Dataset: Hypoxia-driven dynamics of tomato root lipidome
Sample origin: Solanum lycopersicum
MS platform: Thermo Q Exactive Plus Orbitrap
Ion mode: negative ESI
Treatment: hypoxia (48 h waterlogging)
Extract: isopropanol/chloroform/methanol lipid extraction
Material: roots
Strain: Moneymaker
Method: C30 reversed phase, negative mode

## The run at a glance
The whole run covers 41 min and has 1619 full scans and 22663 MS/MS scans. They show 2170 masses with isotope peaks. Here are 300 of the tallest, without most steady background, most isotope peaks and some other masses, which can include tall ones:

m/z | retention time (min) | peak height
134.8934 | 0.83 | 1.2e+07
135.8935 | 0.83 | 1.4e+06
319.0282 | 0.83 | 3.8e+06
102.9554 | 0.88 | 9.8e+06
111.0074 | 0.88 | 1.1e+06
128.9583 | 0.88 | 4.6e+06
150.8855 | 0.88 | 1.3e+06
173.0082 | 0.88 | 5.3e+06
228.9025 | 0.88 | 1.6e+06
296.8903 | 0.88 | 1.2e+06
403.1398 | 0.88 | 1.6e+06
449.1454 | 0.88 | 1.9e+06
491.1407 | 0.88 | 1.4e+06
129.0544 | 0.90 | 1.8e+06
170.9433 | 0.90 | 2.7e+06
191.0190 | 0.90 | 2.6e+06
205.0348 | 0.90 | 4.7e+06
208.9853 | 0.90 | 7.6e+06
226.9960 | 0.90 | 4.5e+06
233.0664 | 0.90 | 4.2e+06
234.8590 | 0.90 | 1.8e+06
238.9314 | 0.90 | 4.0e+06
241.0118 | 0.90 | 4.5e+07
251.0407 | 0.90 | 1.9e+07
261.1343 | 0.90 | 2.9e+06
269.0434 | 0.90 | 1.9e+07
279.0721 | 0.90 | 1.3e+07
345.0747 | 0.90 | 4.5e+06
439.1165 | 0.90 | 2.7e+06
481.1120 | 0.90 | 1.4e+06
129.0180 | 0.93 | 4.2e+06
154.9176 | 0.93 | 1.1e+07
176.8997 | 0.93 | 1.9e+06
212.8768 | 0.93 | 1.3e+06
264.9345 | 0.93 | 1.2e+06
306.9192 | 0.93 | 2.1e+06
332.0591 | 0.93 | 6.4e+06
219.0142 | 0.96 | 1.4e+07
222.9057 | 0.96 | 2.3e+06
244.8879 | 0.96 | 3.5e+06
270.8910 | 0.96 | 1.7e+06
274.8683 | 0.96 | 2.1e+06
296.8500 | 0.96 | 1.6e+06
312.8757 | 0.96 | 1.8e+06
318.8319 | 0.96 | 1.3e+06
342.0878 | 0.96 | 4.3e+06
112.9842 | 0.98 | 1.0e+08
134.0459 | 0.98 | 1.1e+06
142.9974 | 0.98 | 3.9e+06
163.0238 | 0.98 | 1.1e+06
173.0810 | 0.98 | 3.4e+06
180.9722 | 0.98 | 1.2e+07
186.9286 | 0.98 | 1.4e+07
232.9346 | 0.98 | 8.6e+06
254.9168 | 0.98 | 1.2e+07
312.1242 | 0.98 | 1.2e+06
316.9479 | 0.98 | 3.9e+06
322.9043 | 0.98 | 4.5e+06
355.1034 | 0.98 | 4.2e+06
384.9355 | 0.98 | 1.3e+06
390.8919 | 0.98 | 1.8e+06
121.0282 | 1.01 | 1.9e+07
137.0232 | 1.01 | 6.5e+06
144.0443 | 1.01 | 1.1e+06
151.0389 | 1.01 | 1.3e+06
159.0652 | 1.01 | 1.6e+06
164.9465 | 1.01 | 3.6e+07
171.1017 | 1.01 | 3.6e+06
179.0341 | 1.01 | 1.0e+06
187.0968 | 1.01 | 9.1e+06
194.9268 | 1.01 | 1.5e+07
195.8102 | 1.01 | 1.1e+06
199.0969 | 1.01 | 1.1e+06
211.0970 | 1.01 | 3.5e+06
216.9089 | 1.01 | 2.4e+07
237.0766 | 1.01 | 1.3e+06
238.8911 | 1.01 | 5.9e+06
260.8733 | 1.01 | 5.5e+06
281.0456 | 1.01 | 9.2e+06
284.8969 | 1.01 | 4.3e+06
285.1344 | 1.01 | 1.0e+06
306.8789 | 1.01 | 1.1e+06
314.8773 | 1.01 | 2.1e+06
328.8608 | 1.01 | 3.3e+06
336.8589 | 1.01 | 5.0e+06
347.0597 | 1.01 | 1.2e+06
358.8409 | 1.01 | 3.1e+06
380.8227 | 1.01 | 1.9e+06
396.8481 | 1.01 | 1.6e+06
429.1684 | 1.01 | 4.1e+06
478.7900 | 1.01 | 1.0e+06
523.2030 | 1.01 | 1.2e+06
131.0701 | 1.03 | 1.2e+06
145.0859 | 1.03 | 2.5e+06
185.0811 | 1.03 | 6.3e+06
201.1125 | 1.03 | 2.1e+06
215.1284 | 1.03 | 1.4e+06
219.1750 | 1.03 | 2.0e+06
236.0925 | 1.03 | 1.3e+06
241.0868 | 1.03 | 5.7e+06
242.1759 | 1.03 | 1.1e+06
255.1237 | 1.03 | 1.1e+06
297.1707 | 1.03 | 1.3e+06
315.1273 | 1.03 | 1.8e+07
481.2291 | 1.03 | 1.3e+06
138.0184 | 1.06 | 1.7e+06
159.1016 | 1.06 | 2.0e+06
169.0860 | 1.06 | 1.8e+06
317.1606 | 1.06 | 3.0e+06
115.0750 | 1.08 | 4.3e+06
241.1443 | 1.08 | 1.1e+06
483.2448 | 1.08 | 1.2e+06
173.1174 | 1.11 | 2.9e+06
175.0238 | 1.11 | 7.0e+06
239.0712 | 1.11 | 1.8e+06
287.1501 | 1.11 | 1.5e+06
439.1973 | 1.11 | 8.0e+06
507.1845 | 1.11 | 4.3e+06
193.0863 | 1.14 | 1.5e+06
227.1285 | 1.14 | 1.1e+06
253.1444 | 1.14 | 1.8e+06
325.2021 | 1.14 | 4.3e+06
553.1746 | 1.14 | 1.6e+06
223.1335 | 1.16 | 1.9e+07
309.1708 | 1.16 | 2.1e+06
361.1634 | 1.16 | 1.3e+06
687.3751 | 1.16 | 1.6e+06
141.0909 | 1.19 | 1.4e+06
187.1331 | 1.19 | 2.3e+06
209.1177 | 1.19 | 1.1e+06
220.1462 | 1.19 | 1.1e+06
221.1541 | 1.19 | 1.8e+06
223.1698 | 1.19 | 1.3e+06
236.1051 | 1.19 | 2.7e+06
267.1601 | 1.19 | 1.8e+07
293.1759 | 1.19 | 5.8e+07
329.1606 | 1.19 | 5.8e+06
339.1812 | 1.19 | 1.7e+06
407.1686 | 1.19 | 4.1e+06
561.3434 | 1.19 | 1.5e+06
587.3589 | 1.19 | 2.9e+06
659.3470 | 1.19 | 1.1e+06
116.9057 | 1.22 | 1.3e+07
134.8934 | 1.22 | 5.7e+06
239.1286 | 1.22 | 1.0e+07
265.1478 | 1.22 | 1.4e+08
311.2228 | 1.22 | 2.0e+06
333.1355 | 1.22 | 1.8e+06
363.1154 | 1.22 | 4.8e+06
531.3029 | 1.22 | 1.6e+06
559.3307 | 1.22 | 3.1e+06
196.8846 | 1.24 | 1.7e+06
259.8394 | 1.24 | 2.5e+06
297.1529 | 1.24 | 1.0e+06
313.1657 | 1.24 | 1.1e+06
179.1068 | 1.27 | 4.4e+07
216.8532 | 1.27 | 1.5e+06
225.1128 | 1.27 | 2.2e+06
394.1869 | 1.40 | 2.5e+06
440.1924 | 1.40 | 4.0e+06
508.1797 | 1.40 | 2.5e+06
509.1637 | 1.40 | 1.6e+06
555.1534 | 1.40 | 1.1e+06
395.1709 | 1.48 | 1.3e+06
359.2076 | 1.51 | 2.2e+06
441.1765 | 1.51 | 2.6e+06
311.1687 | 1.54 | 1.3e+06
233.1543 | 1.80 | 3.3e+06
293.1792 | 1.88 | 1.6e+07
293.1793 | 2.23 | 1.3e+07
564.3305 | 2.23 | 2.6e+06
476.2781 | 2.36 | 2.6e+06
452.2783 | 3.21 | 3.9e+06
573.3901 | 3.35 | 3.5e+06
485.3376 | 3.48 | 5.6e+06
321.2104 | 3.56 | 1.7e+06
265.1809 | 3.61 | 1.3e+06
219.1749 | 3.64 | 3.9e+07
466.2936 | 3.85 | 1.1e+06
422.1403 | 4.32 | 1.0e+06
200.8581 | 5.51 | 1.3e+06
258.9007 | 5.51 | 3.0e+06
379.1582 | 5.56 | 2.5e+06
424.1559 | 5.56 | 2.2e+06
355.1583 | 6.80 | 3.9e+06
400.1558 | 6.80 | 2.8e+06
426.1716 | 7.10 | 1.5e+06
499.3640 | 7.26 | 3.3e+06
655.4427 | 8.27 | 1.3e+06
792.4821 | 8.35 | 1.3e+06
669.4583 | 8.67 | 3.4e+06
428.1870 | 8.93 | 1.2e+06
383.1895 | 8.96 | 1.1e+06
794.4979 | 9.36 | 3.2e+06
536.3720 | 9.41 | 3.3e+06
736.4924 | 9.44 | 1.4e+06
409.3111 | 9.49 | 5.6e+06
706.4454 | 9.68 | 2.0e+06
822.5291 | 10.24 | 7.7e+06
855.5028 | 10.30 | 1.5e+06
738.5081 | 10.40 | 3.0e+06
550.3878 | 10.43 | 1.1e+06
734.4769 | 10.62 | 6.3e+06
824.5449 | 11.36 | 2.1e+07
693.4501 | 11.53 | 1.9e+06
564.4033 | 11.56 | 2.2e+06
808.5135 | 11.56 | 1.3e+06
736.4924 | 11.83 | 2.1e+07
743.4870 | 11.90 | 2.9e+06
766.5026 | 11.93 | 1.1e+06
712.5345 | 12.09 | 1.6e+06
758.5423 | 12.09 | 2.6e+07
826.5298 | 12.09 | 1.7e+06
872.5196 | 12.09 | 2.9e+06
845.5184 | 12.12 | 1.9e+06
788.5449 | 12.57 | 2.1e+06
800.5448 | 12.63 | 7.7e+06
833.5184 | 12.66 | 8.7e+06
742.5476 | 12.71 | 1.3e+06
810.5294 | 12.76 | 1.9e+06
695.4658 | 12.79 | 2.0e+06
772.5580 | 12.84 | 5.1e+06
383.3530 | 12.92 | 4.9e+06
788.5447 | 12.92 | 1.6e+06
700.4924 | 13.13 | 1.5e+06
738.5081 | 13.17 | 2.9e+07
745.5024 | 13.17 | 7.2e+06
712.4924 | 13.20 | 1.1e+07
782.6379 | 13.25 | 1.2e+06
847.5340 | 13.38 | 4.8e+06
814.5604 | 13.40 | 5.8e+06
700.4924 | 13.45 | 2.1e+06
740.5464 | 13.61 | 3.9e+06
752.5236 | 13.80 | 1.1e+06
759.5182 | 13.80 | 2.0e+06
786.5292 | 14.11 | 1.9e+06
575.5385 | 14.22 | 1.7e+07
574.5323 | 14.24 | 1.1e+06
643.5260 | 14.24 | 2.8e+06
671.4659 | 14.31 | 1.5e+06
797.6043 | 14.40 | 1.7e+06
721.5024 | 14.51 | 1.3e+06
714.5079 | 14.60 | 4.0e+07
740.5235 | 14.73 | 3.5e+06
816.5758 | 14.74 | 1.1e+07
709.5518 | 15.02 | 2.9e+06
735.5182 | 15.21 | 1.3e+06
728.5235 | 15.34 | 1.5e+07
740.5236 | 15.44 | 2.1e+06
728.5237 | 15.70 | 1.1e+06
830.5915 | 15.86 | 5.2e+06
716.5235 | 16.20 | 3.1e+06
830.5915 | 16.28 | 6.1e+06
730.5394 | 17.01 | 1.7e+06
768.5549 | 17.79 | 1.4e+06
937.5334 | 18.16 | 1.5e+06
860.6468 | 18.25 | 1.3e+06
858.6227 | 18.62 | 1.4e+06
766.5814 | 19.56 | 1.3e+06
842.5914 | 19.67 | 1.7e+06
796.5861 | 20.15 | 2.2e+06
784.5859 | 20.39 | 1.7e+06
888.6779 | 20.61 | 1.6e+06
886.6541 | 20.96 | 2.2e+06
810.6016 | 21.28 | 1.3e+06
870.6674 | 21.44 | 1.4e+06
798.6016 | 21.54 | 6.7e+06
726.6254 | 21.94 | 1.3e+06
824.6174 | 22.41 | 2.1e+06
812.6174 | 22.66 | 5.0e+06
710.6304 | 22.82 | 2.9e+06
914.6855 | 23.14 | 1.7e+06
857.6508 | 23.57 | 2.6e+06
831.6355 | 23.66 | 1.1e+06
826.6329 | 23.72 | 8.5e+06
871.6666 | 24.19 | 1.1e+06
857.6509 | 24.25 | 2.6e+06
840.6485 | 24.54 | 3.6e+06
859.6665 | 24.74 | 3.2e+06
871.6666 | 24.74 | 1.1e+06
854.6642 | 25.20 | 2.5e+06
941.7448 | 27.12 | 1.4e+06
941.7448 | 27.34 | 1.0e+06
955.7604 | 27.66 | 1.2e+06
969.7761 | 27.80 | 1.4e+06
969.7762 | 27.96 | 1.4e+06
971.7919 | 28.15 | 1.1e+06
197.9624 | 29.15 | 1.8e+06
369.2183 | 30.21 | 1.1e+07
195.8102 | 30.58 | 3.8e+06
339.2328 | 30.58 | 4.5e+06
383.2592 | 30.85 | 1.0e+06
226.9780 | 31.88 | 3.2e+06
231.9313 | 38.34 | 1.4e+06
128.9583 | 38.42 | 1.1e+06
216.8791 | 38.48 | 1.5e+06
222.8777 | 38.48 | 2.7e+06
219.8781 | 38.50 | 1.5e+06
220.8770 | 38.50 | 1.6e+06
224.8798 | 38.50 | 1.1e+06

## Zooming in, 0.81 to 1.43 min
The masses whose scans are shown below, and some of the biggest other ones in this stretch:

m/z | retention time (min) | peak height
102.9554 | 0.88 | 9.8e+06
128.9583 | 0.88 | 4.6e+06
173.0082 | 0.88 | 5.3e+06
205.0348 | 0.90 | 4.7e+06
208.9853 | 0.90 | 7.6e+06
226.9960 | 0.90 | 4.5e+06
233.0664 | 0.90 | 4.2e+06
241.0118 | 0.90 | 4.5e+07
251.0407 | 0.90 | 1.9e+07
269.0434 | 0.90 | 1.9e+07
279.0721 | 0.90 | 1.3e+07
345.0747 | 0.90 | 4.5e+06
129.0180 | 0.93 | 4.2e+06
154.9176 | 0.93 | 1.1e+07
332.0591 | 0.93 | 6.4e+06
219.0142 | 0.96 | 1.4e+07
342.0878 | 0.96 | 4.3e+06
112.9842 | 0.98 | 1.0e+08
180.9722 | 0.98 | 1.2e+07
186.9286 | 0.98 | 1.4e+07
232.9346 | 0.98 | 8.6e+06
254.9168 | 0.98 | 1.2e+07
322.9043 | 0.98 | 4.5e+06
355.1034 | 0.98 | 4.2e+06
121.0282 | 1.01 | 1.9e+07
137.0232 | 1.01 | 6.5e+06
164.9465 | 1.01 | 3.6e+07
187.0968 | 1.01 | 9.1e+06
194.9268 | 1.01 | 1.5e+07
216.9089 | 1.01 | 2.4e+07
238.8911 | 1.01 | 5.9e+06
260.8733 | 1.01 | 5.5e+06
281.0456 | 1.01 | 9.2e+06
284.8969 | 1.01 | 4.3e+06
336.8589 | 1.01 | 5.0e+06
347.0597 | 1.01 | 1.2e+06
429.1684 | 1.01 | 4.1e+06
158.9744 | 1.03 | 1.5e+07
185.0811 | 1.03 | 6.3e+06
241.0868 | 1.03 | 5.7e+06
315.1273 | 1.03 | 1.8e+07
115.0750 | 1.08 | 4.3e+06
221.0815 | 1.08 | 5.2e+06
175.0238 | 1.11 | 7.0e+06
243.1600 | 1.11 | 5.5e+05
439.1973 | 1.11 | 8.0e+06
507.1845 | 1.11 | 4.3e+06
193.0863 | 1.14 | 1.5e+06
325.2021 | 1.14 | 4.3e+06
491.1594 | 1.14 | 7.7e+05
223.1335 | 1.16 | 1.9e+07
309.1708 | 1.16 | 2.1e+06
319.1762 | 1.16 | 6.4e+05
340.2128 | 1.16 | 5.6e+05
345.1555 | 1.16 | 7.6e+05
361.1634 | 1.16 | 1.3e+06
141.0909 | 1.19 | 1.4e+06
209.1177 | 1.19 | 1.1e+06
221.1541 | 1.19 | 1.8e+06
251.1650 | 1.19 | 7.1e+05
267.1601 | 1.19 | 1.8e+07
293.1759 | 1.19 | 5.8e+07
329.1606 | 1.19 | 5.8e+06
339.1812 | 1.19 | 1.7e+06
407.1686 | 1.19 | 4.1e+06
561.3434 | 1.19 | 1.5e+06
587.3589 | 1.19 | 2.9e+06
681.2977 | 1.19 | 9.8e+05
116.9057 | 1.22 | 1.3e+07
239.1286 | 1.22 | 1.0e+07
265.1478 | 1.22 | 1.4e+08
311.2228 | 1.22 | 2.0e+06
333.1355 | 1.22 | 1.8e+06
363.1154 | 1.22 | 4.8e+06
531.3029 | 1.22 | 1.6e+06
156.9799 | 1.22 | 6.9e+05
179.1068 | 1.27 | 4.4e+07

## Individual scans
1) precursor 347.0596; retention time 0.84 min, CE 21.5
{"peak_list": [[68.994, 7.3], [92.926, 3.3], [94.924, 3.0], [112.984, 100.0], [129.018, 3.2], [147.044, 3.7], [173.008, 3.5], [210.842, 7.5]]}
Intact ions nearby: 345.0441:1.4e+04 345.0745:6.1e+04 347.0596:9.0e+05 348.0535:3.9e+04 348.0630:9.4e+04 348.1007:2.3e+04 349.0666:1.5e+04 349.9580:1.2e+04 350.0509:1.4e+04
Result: Tentative composition C11H14F3O9-. This ion alone may not settle the call.

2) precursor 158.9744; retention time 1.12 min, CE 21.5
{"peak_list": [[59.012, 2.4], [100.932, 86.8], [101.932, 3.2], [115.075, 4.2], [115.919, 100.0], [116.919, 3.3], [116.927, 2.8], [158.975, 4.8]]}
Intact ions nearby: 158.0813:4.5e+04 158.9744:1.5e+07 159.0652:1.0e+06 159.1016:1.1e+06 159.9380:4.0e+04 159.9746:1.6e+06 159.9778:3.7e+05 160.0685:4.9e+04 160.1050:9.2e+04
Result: Reads as inorganic or metal-containing ion.

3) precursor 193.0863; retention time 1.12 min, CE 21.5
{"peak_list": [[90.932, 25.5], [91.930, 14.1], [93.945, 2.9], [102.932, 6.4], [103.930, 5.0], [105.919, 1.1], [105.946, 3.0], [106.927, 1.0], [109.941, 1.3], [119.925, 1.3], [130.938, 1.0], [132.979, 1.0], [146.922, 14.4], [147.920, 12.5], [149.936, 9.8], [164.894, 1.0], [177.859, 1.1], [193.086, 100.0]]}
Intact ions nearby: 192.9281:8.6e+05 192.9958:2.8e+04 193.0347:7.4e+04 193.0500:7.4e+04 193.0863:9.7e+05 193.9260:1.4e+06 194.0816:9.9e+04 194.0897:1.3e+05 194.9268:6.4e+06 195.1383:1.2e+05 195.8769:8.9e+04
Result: Reads as inorganic or metal-containing ion. The spectrum may be mixed.

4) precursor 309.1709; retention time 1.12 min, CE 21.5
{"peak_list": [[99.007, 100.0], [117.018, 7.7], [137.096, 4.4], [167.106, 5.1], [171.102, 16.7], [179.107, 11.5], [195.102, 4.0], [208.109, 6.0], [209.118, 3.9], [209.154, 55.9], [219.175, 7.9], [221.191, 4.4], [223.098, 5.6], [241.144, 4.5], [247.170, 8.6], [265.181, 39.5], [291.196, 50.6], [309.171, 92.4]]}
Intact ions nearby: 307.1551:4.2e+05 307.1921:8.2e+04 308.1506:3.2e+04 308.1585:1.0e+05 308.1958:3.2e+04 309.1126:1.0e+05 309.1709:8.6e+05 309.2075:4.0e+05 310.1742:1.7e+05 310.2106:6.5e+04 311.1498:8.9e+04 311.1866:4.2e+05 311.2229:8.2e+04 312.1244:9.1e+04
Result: The ion is C17H25O5-.

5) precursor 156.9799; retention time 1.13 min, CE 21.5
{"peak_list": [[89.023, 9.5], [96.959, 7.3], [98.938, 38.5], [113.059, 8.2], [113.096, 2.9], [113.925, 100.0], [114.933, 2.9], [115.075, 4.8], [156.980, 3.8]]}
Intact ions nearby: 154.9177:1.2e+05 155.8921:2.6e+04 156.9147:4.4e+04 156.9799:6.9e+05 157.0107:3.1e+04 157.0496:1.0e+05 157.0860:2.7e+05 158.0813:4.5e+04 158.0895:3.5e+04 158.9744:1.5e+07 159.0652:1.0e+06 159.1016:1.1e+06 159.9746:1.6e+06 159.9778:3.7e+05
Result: Reads as inorganic or metal-containing ion.

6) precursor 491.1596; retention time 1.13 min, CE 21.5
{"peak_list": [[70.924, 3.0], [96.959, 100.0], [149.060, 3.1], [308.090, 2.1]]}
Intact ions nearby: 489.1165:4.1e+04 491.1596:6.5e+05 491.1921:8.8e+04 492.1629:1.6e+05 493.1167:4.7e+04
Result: Candidate ion formulas, none certain: C23H28FN4O3S2- 0.15.

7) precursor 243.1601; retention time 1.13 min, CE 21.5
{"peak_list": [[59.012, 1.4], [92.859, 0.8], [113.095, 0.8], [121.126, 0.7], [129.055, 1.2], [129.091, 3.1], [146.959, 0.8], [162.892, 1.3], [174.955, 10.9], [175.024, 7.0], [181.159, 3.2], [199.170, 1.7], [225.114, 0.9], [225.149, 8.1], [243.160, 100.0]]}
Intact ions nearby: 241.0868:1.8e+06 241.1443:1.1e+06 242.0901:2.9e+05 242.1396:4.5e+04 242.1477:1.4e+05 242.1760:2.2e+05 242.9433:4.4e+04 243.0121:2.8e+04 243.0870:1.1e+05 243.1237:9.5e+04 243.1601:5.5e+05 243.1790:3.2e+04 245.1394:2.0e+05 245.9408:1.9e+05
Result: Tentative composition C13H23O4-. This scan alone may not settle the call.

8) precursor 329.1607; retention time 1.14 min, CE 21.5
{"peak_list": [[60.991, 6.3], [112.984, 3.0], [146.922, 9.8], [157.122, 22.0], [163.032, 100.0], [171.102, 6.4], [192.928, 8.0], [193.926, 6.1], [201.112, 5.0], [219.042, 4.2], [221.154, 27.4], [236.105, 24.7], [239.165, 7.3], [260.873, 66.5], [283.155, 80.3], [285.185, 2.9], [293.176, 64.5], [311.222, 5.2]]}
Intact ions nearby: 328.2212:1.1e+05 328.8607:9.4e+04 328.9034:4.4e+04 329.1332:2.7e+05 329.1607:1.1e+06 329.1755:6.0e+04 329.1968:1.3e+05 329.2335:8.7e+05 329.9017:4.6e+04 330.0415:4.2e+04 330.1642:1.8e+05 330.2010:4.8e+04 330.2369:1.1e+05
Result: Tentative composition C16H25O7-. The spectrum may be mixed.

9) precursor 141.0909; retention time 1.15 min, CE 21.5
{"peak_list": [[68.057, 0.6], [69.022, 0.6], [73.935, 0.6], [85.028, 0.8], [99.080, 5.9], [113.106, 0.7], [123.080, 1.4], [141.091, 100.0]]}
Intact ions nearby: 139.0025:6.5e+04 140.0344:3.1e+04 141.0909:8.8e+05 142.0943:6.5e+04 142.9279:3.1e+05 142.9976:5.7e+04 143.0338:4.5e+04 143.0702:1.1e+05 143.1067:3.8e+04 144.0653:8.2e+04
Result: Neutral losses: H2O to 123.080, C2H2O to 99.080, C4H8 to 85.028.

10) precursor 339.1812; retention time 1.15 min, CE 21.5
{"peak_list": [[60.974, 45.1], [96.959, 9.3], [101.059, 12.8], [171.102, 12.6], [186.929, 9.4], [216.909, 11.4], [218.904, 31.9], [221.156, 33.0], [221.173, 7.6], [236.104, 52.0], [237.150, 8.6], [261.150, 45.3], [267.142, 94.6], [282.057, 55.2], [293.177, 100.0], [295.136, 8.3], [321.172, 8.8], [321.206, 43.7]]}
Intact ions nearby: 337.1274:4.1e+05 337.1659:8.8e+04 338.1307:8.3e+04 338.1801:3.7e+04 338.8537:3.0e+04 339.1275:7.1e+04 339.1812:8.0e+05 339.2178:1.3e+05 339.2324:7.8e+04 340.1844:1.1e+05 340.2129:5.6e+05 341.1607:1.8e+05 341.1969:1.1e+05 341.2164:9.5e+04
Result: The ion is C18H27O6-. This scan alone may not settle the call.

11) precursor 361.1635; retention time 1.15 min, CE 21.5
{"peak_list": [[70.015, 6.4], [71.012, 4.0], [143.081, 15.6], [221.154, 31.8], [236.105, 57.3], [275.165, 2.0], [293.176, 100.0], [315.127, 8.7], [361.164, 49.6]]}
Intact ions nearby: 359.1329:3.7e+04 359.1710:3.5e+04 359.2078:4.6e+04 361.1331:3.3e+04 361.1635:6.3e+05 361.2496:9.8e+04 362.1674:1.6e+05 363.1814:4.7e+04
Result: Appears at about the same time as scan 10, and together they fit one molecule, C17H26O4, as [M+HCOO]- there and [M-H+HCOONa]- here. The ion is then C18H26NaO6-.
Annotated peaks:
- 361.164 = C18H26NaO6- precursor
- 293.176 = C17H25O4- (loss of CHNaO2)
- 236.105 = C13H16O4-•
- 221.154 = C14H21O2- (loss of C4H5NaO4)
- 71.012 = CH4NaO2-

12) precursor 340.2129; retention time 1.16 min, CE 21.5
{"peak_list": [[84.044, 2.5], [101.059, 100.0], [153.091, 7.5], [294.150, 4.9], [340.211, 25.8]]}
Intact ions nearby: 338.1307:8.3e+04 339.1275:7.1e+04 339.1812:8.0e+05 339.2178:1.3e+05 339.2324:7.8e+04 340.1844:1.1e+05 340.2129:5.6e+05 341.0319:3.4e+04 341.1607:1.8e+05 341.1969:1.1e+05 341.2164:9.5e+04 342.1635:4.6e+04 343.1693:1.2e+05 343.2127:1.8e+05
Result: Ion C18H30NO5-, likely [M-H]- of C18H31NO5; structure open. Much of the strong signal is not assigned to this ion.

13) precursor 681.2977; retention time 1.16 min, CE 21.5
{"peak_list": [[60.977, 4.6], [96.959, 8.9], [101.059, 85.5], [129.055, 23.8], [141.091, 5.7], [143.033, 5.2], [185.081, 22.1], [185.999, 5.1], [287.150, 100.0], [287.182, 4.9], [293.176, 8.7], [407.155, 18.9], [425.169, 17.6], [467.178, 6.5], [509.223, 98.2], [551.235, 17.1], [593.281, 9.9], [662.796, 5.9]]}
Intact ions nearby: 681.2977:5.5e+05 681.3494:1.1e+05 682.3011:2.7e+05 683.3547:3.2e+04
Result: Ion C30H49O17-, likely [M+HCOO]- of C29H48O15; structure open. Likely class: Saccharolipids.
Annotated peaks:
- 593.281 = C27H45O14- (loss of C3H4O3)
- 551.235 = C24H39O14- (loss of C6H10O3)
- 509.223 = C22H37O13- (loss of C8H12O4)
- 407.155 = C17H27O11-
- 293.176 = C17H25O4-
- 287.150 = C14H23O6-
- 185.081 = C9H13O4-
Possible structures for C29H48O15 [M+HCOO]- (probability):
- CCC(C)C(=O)OC1C(CO)OC(OC2(CO)OC(COC(C)=O)C(O)C2O)C(OC(=O)C(C)CC)C1OC(=O)C(C)CC, p=0.07
- CCCCC(=O)OC1C(CO)OC(OC2(CO)OC(CO)C(OC(C)=O)C2O)C(OC(=O)CCCC)C1OC(=O)CCCC, p=0.05
- CCC(C)C(=O)OC1C(COC(C)=O)OC(OC2(CO)OC(CO)C(O)C2O)C(OC(=O)C(C)CC)C1OC(=O)C(C)CC (in silico), p=0.03
- something else, p=0.85

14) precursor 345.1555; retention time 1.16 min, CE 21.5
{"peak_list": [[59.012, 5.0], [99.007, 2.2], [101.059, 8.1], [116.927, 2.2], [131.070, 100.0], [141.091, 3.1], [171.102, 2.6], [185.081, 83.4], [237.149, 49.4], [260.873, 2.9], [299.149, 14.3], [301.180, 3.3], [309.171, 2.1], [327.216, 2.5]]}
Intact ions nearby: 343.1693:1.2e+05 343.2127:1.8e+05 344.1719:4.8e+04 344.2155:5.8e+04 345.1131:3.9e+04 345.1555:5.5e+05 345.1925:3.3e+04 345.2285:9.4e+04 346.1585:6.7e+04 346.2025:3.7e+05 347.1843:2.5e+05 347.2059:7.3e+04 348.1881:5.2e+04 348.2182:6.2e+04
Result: Tentative composition C16H25O8-.
Annotated peaks:
- 299.149 = C15H23O6- (loss of CH2O2)
- 237.149 = C14H21O3- (loss of C2H4O5)
- 185.081 = C9H13O4- (loss of C7H12O4)

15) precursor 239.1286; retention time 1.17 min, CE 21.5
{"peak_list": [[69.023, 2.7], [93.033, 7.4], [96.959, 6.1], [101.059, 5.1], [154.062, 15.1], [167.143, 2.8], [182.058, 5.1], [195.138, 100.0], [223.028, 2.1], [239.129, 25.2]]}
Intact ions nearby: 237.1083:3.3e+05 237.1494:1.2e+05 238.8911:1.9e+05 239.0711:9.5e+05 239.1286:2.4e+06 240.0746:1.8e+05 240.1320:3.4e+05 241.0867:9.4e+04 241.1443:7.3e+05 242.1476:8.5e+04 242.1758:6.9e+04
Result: Ion C13H19O4-, likely [M-H]- of C13H20O4; structure open. This scan alone may not settle the call.
Annotated peaks:
- 239.129 = C13H19O4- precursor
- 195.138 = C12H19O2- (loss of CO2)

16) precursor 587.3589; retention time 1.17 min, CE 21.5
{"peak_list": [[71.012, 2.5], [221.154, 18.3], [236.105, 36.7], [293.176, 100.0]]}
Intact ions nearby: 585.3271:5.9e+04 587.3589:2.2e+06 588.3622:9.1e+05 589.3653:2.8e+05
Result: Appears at about the same time as scan 11, and the two masses fit one molecule, C17H26O4, as [M-H+HCOONa]- there and [2M-H]- here. So this ion is probably C34H51O8-.
Annotated peaks:
- 293.176 = C17H25O4-
- 236.105 = C13H16O4-•
- 221.154 = C14H21O2-

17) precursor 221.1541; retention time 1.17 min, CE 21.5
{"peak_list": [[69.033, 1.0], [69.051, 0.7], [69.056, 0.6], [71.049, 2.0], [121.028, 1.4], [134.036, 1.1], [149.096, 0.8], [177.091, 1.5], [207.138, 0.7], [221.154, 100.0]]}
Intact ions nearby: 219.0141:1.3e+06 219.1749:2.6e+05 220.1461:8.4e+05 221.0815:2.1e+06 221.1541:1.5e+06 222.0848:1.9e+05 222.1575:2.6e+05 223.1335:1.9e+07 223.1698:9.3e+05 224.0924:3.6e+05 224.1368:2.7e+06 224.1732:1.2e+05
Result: Elutes with scan 11, whose fragments include this mass, so it may be a piece broken off in the ion source. Without that clue: Tentative composition C14H21O2-. This scan alone may not settle the call. The spectrum may be mixed.

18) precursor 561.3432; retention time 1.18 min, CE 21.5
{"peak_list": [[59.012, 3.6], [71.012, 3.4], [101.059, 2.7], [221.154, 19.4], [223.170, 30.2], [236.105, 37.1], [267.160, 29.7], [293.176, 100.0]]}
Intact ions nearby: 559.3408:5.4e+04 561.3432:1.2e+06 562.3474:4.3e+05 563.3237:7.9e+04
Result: Tentative composition C32H49O8-.
Annotated peaks:
- 293.176 = C17H25O4-
- 267.160 = C15H23O4-
- 236.105 = C13H16O4-•
- 223.170 = C14H23O2-
- 221.154 = C14H21O2-

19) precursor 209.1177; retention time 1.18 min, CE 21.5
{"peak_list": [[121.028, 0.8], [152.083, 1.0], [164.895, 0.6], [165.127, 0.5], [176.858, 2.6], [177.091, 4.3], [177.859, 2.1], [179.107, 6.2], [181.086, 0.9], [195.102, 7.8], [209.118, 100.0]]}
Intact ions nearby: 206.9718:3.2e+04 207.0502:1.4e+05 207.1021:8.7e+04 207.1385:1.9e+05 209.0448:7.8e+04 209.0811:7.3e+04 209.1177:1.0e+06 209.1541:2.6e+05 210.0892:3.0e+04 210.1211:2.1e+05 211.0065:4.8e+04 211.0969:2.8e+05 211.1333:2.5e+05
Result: The ion is C12H17O3-. May be an in-source fragment.
Annotated peaks:
- 209.118 = C12H17O3- precursor
- 195.102 = C11H15O3- (loss of CH2)
- 181.086 = C10H13O3- (loss of C2H4)
- 179.107 = C11H15O2- (loss of CH2O)
- 177.091 = C11H13O2- (loss of CH4O)

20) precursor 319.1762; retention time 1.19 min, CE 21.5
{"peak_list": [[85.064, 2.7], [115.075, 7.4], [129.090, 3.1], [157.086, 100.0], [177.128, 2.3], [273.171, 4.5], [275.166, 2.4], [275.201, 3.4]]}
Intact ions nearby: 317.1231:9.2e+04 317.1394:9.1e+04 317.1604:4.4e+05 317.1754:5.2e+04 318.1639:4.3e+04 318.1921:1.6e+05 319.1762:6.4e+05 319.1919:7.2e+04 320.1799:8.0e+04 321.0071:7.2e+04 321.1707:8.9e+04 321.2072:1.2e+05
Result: The ion is C15H27O7-.
Annotated peaks:
- 273.171 = C14H25O5- (loss of CH2O2)
- 157.086 = C8H13O3- (loss of C7H14O4)

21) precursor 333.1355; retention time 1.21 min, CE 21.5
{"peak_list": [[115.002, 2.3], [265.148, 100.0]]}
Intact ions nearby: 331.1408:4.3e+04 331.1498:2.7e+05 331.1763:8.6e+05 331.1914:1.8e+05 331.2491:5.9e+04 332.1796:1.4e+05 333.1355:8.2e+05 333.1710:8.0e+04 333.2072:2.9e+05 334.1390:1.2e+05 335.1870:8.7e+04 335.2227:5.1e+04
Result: Likely Dodecyl sulfate, CCCCCCCCCCCCOS(=O)(=O)O or a close isomer (C12H26O4S, [M-H+HCOONa]-). Likely class: Organic sulfuric acids and derivatives. This ion alone may not settle the call.
Annotated peaks:
- 265.148 = C12H25O4S- (loss of CHNaO2)

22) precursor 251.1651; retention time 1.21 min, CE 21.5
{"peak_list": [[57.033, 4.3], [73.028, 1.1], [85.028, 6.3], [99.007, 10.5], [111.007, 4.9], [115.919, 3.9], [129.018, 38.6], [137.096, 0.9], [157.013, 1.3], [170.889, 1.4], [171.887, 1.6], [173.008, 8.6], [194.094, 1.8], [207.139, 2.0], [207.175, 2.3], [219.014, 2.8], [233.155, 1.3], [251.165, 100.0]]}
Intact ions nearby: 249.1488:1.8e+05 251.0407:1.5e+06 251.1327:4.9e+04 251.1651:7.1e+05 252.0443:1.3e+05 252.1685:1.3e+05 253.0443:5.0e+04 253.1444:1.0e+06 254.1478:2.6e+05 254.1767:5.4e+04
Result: Tentative composition C15H23O3-. The spectrum may be mixed.

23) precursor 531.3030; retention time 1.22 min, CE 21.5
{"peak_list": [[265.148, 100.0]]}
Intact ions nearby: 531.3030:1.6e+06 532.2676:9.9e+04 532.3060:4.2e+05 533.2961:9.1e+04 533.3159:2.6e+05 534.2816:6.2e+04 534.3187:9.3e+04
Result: Appears at about the same time as scan 21, and together they fit one molecule, C12H26O4S, as [M-H+HCOONa]- there and [2M-H]- here. The ion is then C24H51O8S2-.
Annotated peaks:
- 265.148 = C12H25O4S-

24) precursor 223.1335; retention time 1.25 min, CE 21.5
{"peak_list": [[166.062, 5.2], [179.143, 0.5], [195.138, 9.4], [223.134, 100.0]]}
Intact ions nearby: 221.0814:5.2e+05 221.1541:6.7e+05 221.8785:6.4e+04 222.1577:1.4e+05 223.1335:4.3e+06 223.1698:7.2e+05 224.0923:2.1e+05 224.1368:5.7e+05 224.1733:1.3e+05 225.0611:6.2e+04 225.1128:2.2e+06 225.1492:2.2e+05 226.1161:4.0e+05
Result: Ion C13H19O3-, likely [M-H]- of C13H20O3; structure open. This scan alone may not settle the call.
Annotated peaks:
- 223.134 = C13H19O3- precursor
- 195.138 = C12H19O2- (loss of CO)
- 179.143 = C12H19O- (loss of CO2)
- 166.062 = C9H10O3-•

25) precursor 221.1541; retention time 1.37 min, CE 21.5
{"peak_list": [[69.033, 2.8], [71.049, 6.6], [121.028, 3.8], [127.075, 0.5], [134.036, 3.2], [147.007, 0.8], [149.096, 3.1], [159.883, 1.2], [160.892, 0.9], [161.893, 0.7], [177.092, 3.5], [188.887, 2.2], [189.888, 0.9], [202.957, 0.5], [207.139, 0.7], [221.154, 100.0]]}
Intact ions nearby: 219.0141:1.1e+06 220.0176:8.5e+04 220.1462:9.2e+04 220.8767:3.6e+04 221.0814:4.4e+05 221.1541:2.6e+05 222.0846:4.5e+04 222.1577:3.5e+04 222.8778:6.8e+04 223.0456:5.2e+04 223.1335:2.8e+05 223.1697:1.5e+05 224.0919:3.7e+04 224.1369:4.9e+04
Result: This mass peaks at the same time as that of scan 11, whose fragments include this mass, so it may be a piece broken off in the ion source. From this scan alone: Tentative composition C14H21O2-. May be an in-source fragment. The spectrum may be mixed.

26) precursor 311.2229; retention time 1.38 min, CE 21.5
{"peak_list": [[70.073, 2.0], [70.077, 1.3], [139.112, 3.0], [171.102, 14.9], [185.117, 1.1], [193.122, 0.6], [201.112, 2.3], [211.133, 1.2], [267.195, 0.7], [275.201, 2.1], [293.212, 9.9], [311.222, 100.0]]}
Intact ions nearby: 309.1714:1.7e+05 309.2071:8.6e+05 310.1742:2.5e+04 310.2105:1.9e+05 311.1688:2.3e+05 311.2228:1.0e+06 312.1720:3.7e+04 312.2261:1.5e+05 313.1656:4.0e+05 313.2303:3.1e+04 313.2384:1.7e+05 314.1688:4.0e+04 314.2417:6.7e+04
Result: The ion is C18H31O4-. This scan alone may not settle the call.
Annotated peaks:
- 311.222 = C18H31O4- precursor
- 293.212 = C18H29O3- (loss of H2O)
- 275.201 = C18H27O2- (loss of 2 H2O)
- 211.133 = C12H19O3- (loss of C6H12O)
- 201.112 = C10H17O4- (loss of C8H14)
- 171.102 = C9H15O3- (loss of C9H16O)
- 139.112 = C9H15O- (loss of C9H16O3)

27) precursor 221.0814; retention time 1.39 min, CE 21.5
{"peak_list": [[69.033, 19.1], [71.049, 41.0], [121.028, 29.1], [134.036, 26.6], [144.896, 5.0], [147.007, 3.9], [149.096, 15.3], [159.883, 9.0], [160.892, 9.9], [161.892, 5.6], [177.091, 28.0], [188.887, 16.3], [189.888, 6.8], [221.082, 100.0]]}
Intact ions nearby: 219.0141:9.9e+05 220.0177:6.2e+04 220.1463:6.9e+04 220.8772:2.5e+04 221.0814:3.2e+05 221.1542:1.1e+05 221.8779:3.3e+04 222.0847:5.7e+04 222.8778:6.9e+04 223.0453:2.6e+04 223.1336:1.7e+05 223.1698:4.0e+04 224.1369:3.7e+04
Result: [M-H]- of C12H14O4; best candidate, uncertain: Monobutyl phthalate, CCCCOC(=O)c1ccccc1C(=O)O.

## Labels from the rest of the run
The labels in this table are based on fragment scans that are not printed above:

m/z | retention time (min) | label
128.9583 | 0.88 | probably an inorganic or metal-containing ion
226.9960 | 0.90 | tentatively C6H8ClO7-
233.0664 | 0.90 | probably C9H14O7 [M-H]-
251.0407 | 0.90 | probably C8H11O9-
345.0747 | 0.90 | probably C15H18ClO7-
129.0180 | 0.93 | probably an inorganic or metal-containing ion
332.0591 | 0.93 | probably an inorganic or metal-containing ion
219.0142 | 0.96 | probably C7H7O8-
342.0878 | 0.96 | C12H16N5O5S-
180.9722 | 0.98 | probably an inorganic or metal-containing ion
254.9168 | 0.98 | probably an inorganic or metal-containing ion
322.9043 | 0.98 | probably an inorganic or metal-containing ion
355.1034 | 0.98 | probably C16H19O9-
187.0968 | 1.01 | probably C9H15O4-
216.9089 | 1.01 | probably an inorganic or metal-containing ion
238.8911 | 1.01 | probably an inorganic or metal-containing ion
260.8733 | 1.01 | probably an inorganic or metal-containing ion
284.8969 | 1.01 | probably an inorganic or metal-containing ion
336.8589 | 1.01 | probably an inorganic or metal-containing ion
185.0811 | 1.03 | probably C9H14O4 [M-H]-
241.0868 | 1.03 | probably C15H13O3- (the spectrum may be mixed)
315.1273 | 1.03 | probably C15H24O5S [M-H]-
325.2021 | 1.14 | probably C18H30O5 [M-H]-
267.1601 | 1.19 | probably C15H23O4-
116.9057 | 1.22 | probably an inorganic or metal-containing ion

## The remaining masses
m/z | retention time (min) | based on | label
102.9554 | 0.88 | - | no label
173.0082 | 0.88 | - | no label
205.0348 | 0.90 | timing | probably [M-H]- of the molecule that gives 251.0407 (C7H10O7)
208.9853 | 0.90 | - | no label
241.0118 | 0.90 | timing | probably [M+Cl]- of the molecule that gives 251.0407 (C7H10O7)
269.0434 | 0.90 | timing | probably [M+Cl]- of the molecule that gives 233.0664 (C9H14O7)
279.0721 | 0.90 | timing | probably [M+HCOO]- of the molecule that gives 233.0664 (C9H14O7)
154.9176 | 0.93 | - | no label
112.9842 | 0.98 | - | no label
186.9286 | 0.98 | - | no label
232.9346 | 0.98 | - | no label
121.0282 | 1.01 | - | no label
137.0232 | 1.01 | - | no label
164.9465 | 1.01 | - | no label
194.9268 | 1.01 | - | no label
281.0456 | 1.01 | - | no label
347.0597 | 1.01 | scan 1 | tentatively C11H14F3O9-
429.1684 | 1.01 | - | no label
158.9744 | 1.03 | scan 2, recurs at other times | probably an inorganic or metal-containing ion (perhaps background, or a peak's tail)
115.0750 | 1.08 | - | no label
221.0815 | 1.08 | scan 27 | tentatively Monobutyl phthalate, C12H14O4 [M-H]-, usually a lab contaminant
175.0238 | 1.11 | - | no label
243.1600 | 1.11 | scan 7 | tentatively C13H23O4-
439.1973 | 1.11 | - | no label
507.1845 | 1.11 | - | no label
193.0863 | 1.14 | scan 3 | probably an inorganic or metal-containing ion
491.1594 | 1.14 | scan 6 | no label
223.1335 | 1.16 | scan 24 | probably C13H20O3 [M-H]-
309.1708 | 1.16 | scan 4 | probably C17H25O5-
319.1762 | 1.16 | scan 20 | C15H27O7-
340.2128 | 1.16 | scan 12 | probably C18H31NO5 [M-H]- (the spectrum may be mixed)
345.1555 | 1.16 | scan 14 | tentatively C16H25O8-
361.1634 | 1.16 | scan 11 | probably C17H26O4 [M-H+HCOONa]-
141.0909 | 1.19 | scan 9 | no label
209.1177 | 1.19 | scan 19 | probably C12H17O3-
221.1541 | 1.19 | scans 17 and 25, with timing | C14H21O2-, probably an in-source fragment of the molecule that gives 361.1634 (C17H26O4)
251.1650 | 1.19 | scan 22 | tentatively C15H23O3- (the spectrum may be mixed)
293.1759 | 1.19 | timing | probably [M-H]- of the molecule that gives 361.1634 (C17H26O4)
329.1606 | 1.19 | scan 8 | tentatively C16H25O7- (the spectrum may be mixed)
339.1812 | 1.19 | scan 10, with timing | probably [M+HCOO]- of the molecule that gives 361.1634 (C17H26O4)
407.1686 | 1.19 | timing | probably [M+CF3COO]- of the molecule that gives 361.1634 (C17H26O4)
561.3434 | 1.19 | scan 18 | tentatively C32H49O8-
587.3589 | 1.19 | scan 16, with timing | probably [2M-H]- of the molecule that gives 361.1634 (C17H26O4)
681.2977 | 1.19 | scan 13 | probably C29H48O15 [M+HCOO]-
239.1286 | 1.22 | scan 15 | probably C13H20O4 [M-H]-
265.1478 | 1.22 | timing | probably [M-H]- of the molecule that gives 333.1355 (likely Dodecyl sulfate or an isomer), usually a lab contaminant
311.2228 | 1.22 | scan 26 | probably C18H31O4-
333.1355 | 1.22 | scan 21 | likely Dodecyl sulfate or an isomer, C12H26O4S [M-H+HCOONa]-, usually a lab contaminant
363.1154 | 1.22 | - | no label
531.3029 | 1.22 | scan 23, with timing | probably [2M-H]- of the molecule that gives 333.1355 (likely Dodecyl sulfate or an isomer), usually a lab contaminant
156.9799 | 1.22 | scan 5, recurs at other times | probably an inorganic or metal-containing ion (perhaps background, or a peak's tail)
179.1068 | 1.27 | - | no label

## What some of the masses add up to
- At 0.90 min, 3 masses probably come from one molecule, C9H14O7: 233.0664 [M-H]-, 279.0721 [M+HCOO]- and 269.0434 [M+Cl]-.
- At 0.90 min, 3 masses probably come from one molecule, C7H10O7: 251.0407 [M+HCOO]-, 205.0348 [M-H]- and 241.0118 [M+Cl]-.
- At 1.16 min, 6 masses probably come from one molecule, C17H26O4: 361.1634 [M-H+HCOONa]-, 293.1759 [M-H]-, 339.1812 [M+HCOO]-, 407.1686 [M+CF3COO]-, 587.3589 [2M-H]- and 221.1541 fragment.
- At 1.22 min, 3 masses probably come from one molecule, likely Dodecyl sulfate or an isomer (C12H26O4S), usually a lab contaminant: 333.1355 [M-H+HCOONa]-, 265.1478 [M-H]- and 531.3029 [2M-H]-.